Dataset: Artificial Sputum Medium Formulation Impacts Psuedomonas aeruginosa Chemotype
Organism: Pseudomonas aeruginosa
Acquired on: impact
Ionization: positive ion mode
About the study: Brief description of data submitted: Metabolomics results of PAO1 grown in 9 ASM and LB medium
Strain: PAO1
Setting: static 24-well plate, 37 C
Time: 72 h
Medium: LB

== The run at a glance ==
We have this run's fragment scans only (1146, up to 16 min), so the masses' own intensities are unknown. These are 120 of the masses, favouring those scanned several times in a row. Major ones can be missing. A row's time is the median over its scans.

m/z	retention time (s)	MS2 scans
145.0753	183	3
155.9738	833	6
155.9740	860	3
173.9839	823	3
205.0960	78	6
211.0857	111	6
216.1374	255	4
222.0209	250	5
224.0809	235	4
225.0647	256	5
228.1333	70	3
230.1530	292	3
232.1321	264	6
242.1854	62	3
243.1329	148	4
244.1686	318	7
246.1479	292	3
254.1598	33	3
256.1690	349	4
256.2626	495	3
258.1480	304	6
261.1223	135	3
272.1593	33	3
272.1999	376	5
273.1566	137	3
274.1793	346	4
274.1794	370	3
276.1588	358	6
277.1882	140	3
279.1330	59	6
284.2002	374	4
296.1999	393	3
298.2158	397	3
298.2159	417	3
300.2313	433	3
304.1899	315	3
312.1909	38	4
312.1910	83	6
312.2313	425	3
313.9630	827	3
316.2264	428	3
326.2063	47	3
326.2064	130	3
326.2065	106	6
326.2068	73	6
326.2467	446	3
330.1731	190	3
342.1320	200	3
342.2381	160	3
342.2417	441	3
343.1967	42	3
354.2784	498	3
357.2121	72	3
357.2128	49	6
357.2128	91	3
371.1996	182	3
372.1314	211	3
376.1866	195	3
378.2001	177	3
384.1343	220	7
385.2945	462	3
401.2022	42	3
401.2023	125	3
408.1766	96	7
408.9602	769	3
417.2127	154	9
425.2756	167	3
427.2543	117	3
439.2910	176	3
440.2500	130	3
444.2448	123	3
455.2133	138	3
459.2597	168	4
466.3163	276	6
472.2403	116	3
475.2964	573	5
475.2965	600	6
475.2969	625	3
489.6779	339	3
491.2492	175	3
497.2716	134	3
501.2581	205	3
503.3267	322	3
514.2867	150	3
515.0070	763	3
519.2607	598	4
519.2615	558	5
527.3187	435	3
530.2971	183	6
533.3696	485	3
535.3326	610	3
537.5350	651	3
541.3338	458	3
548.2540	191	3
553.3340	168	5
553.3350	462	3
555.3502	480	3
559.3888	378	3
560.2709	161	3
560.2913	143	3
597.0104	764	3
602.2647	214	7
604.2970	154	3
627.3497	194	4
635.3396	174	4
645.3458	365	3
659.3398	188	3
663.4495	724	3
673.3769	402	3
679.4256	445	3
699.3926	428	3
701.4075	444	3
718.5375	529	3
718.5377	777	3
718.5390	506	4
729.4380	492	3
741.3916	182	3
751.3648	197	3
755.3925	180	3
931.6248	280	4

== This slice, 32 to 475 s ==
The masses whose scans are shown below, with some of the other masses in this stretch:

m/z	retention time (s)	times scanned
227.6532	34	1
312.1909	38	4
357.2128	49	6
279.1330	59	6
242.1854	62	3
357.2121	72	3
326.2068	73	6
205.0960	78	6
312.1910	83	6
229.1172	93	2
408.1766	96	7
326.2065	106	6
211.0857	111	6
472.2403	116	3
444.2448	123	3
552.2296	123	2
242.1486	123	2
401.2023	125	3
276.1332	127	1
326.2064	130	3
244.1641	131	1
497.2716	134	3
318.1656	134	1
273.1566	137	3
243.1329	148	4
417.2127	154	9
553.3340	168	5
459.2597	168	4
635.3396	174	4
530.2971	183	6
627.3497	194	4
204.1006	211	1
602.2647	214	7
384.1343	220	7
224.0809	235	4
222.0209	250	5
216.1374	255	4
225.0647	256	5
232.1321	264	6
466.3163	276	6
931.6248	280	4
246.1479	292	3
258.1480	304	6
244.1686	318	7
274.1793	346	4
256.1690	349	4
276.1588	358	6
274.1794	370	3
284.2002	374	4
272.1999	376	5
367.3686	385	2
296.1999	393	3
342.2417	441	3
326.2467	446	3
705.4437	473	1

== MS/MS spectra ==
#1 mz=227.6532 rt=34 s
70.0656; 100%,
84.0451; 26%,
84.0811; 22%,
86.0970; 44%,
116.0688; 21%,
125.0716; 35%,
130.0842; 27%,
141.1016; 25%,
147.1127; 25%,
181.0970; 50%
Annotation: Formula: undetermined. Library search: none.

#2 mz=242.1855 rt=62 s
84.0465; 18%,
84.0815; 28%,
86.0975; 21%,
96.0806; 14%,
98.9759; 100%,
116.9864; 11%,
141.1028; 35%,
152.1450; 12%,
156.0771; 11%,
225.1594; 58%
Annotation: Precursor loses NH3 to 225.1594. Tentative composition C12H24N3O2+.

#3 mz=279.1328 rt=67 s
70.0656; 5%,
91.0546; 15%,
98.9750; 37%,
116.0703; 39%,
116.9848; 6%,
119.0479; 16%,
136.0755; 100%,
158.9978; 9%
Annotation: Assigned product ions: 136.0755 C8H10NO+, 116.0703 C5H10NO2+. [M+H]+ of C14H18N2O4; a weak lead is tyrosyl-proline, NC(Cc1ccc(O)cc1)C(=O)N1CCCC1C(=O)O or something close to it. Class: Carboxylic acids and derivatives.

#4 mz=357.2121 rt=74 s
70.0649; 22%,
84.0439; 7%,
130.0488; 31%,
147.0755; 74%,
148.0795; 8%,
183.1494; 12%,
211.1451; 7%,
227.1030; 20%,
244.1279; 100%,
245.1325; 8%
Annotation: [M+H]+ of C16H28N4O5; a weak lead is Ile-Pro-Gln, CCC(C)C(N)C(=O)N1CCCC1C(=O)NC(CCC(N)=O)C(=O)O or something close to it.
Candidates for C16H28N4O5 [M+H]+, with the chance of each:
Ile-Pro-Gln, CCC(C)C(N)C(=O)N1CCCC1C(=O)NC(CCC(N)=O)C(=O)O 38%
Leu-Pro-Gln, CC(C)CC(N)C(=O)N1CCCC1C(=O)NC(CCC(N)=O)C(=O)O 20%
none of these 42%

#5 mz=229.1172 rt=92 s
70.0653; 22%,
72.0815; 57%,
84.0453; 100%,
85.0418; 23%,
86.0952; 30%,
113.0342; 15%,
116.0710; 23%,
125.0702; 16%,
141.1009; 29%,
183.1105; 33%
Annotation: Fragments: 141.1009 C7H13N2O+, 125.0702 C6H9N2O+, 116.0710 C5H10NO2+, 86.0952 C5H12N+, 72.0815 C4H10N+, 70.0653 C4H8N+. The ion is C10H17N2O4+. Class: Carboxylic acids and derivatives.

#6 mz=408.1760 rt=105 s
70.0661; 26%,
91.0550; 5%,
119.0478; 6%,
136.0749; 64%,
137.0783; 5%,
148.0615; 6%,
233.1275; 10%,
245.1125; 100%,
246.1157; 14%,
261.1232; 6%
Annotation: Likely Tyr-Pro-Glu, NC(Cc1ccc(O)cc1)C(=O)N1CCCC1C(=O)NC(CCC(=O)O)C(=O)O or a close isomer (C19H25N3O7, [M+H]+). Class: Polypeptides.

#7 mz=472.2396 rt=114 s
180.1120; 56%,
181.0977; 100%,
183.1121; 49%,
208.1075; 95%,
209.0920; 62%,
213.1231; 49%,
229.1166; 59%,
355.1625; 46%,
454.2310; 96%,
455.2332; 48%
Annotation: Precursor loses H2O to 454.2310. Likely formula C20H33N5O8 ([M+H]+, ion C20H34N5O8+).
Candidates for C20H33N5O8 [M+H]+, with the chance of each:
CC(C)C(NC(=O)C(CCC(=O)O)NC(=O)C1CCCN1C(=O)C(N)CCC(N)=O)C(=O)O (in silico) 15%
none of these 85%

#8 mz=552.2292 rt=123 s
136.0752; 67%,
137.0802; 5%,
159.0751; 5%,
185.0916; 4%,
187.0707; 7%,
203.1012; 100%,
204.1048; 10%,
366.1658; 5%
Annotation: Fragment formulas: 366.1658 C17H24N3O6+, 203.1012 C8H15N2O4+, 187.0707 C7H11N2O4+, 185.0916 C8H13N2O3+, 159.0751 C6H11N2O3+, 136.0752 C8H10NO+. [M+H]+ of C24H33N5O10; a weak lead is CC(NC(=O)C(N)CC(=O)O)C(=O)NC(Cc1ccc(O)cc1)C(=O)N1CCCC1C(=O)NC(CO)C(=O)O or something close to it. Class: Polypeptides.
Candidates for C24H33N5O10 [M+H]+, with the chance of each:
CC(NC(=O)C(N)CC(=O)O)C(=O)NC(Cc1ccc(O)cc1)C(=O)N1CCCC1C(=O)NC(CO)C(=O)O 24%
NCC(=O)NC(CCC(=O)O)C(=O)NC(Cc1ccc(O)cc1)C(=O)N1CCCC1C(=O)NC(CO)C(=O)O (in silico) 3%
none of these 73%

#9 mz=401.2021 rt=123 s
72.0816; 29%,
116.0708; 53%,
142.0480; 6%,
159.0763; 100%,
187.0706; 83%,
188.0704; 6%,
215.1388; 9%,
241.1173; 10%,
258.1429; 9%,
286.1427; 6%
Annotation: Fragment formulas: 241.1173 C11H17N2O4+, 215.1388 C10H19N2O3+, 187.0706 C7H11N2O4+, 159.0763 C6H11N2O3+, 116.0708 C5H10NO2+, 72.0816 C4H10N+. Likely formula C17H28N4O7 ([M+H]+, ion C17H29N4O7+).

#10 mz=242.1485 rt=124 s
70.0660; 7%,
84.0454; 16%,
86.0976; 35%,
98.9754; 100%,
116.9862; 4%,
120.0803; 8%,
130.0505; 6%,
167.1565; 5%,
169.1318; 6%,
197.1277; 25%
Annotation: Precursor loses CH3NO to 197.1277. Fragments with one fitting formula: 120.0803 C8H10N+, 70.0660 C4H8N+. Formula: undetermined. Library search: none.

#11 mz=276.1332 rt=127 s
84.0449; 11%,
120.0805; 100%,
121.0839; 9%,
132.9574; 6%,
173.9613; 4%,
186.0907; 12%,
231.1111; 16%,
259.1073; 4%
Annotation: Precursor loses CH3NO to 231.1111. Assigned ions: 231.1111 C13H15N2O2+, 120.0805 C8H10N+. [M+H]+ of C14H17N3O3; a weak lead is Cyclo(S-Phe-S-Gln), NC(=O)CCC1NC(=O)C(Cc2ccccc2)NC1=O or something close to it. Class: Carboxylic acids and derivatives.

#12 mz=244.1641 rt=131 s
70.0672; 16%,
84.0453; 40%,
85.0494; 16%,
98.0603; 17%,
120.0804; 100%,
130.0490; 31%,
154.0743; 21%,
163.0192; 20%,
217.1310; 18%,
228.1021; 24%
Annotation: Fragments with one fitting formula: 130.0490 C5H8NO3+, 98.0603 C5H8NO+. Formula: undetermined. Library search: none.

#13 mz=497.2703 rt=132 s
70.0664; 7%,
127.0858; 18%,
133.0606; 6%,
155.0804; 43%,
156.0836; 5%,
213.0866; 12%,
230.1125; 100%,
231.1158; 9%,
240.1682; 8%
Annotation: [M+H]+ of C22H36N6O7; a weak lead is CCC(C)C(NC(=O)C1CCCN1C(=O)CN)C(=O)N1CCCC1C(=O)NC(CC(N)=O)C(=O)O or something close to it. Class: Polypeptides.

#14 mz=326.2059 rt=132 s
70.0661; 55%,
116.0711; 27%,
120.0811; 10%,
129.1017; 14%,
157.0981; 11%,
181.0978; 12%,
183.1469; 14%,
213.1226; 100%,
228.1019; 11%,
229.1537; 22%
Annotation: [M+H]+ of C16H27N3O4; a weak lead is Ile-Pro-Pro, CCC(C)C(N)C(=O)N1CCCC1C(=O)N1CCCC1C(=O)O or something close to it.
Candidates for C16H27N3O4 [M+H]+, with the chance of each:
Ile-Pro-Pro, CCC(C)C(N)C(=O)N1CCCC1C(=O)N1CCCC1C(=O)O 30%
Leu-Pro-Pro, CC(C)CC(N)C(=O)N1CCCC1C(=O)N1CCCC1C(=O)O 30%
2-[bis(pyrrolidine-2-carbonyl)amino]-3-methylpentanoic acid, CCC(C)C(C(=O)O)N(C(=O)C1CCCN1)C(=O)C1CCCN1 3%
none of these 37%

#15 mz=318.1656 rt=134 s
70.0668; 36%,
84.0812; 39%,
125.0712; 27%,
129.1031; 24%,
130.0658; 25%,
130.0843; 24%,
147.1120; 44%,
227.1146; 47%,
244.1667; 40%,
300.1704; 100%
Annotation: Precursor loses C2H2O3 to 244.1667. Tentative composition C13H24N3O6+. A better scan would help confirm this.

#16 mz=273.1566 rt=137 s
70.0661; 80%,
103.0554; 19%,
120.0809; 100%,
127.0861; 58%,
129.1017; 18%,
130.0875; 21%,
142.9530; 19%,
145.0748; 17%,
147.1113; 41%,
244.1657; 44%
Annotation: Fragments with one fitting formula: 147.1113 C6H15N2O2+, 120.0809 C8H10N+. Often a marker: 120.0809 (phenylalanine immonium); isomers are possible. Formula: undetermined. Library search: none.

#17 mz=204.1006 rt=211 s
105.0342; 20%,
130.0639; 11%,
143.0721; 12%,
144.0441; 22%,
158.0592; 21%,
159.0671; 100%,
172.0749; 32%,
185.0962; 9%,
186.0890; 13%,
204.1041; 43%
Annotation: Precursor loses CH4O to 172.0749, C2H6O to 158.0592. Likely formula C12H13NO2 ([M+H]+, ion C12H14NO2+).

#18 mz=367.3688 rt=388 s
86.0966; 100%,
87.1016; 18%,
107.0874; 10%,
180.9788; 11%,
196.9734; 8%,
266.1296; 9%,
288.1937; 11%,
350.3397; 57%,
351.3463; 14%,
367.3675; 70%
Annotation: A weak lead: FA 18:1 amide of cadaverine, C23H46N2O, [M+H]+.

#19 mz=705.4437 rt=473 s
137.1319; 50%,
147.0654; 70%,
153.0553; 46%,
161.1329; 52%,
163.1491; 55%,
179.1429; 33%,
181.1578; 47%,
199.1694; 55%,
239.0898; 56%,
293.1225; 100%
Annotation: Likely formula C36H64O13 ([M+H]+, ion C36H65O13+). Another ion of the same compound would help confirm this.

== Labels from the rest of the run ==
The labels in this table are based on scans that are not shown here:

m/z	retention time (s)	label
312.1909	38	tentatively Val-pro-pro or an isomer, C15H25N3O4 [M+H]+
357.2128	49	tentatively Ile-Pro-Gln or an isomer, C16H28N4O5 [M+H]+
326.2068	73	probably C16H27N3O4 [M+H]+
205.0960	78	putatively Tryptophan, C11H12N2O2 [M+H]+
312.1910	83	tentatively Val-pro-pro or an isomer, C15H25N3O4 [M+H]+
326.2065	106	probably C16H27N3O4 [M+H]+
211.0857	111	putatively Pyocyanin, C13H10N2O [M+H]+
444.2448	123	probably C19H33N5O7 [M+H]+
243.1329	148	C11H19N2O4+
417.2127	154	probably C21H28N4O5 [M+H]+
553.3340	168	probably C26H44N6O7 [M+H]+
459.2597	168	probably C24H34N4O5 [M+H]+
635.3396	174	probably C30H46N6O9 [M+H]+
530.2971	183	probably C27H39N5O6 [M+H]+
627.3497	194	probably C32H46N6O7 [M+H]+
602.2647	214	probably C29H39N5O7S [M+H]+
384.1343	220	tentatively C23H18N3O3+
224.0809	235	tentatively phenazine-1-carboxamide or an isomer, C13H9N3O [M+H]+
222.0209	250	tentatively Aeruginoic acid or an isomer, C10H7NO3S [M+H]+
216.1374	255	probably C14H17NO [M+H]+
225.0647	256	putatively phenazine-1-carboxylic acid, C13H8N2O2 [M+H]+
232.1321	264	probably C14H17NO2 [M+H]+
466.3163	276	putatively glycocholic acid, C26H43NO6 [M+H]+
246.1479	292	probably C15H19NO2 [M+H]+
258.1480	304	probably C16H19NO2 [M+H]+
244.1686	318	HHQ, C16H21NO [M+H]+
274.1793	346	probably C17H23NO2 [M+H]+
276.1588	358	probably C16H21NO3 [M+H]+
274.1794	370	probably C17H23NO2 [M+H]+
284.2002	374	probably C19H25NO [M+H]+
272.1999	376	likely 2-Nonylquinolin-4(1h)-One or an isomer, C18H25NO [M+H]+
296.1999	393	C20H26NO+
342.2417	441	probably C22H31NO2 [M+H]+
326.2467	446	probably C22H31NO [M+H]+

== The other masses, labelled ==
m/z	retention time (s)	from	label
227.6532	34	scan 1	unknown
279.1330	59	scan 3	tentatively tyrosyl-proline or an isomer, C14H18N2O4 [M+H]+
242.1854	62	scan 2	tentatively C12H24N3O2+
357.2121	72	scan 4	tentatively Ile-Pro-Gln or an isomer, C16H28N4O5 [M+H]+
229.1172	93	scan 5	C10H17N2O4+
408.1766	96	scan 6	likely Tyr-Pro-Glu or an isomer, C19H25N3O7 [M+H]+
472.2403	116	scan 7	probably C20H33N5O8 [M+H]+
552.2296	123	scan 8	tentatively CC(NC(=O)C(N)CC(=O)O)C(=O)NC(Cc1ccc(O)cc1)C(=O)N1CCCC1C(=O)NC(CO)C(=O)O or an isomer, C24H33N5O10 [M+H]+
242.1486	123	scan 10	unknown
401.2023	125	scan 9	probably C17H28N4O7 [M+H]+
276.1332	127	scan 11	tentatively Cyclo(S-Phe-S-Gln) or an isomer, C14H17N3O3 [M+H]+
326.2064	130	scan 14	tentatively Ile-Pro-Pro or an isomer, C16H27N3O4 [M+H]+
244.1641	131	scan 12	unknown
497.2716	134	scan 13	tentatively CCC(C)C(NC(=O)C1CCCN1C(=O)CN)C(=O)N1CCCC1C(=O)NC(CC(N)=O)C(=O)O or an isomer, C22H36N6O7 [M+H]+
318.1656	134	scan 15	tentatively C13H24N3O6+
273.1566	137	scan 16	unknown
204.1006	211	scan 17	probably C12H13NO2 [M+H]+
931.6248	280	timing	probably [2M+H]+ of the molecule that gives 466.3163 (putatively glycocholic acid)
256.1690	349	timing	probably [M+H-H2O]+ of the molecule that gives 274.1793 (C17H23NO2)
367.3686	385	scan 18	tentatively FA 18:1 amide of cadaverine, C23H46N2O [M+H]+
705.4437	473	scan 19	probably C36H64O13 [M+H]+

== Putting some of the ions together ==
- At 276 s, 2 masses probably come from one molecule, putatively glycocholic acid (C26H43NO6): 466.3163 [M+H]+ and 931.6248 [2M+H]+.
- At 346 s, 2 masses probably come from one molecule, C17H23NO2: 274.1793 [M+H]+ and 256.1690 [M+H-H2O]+.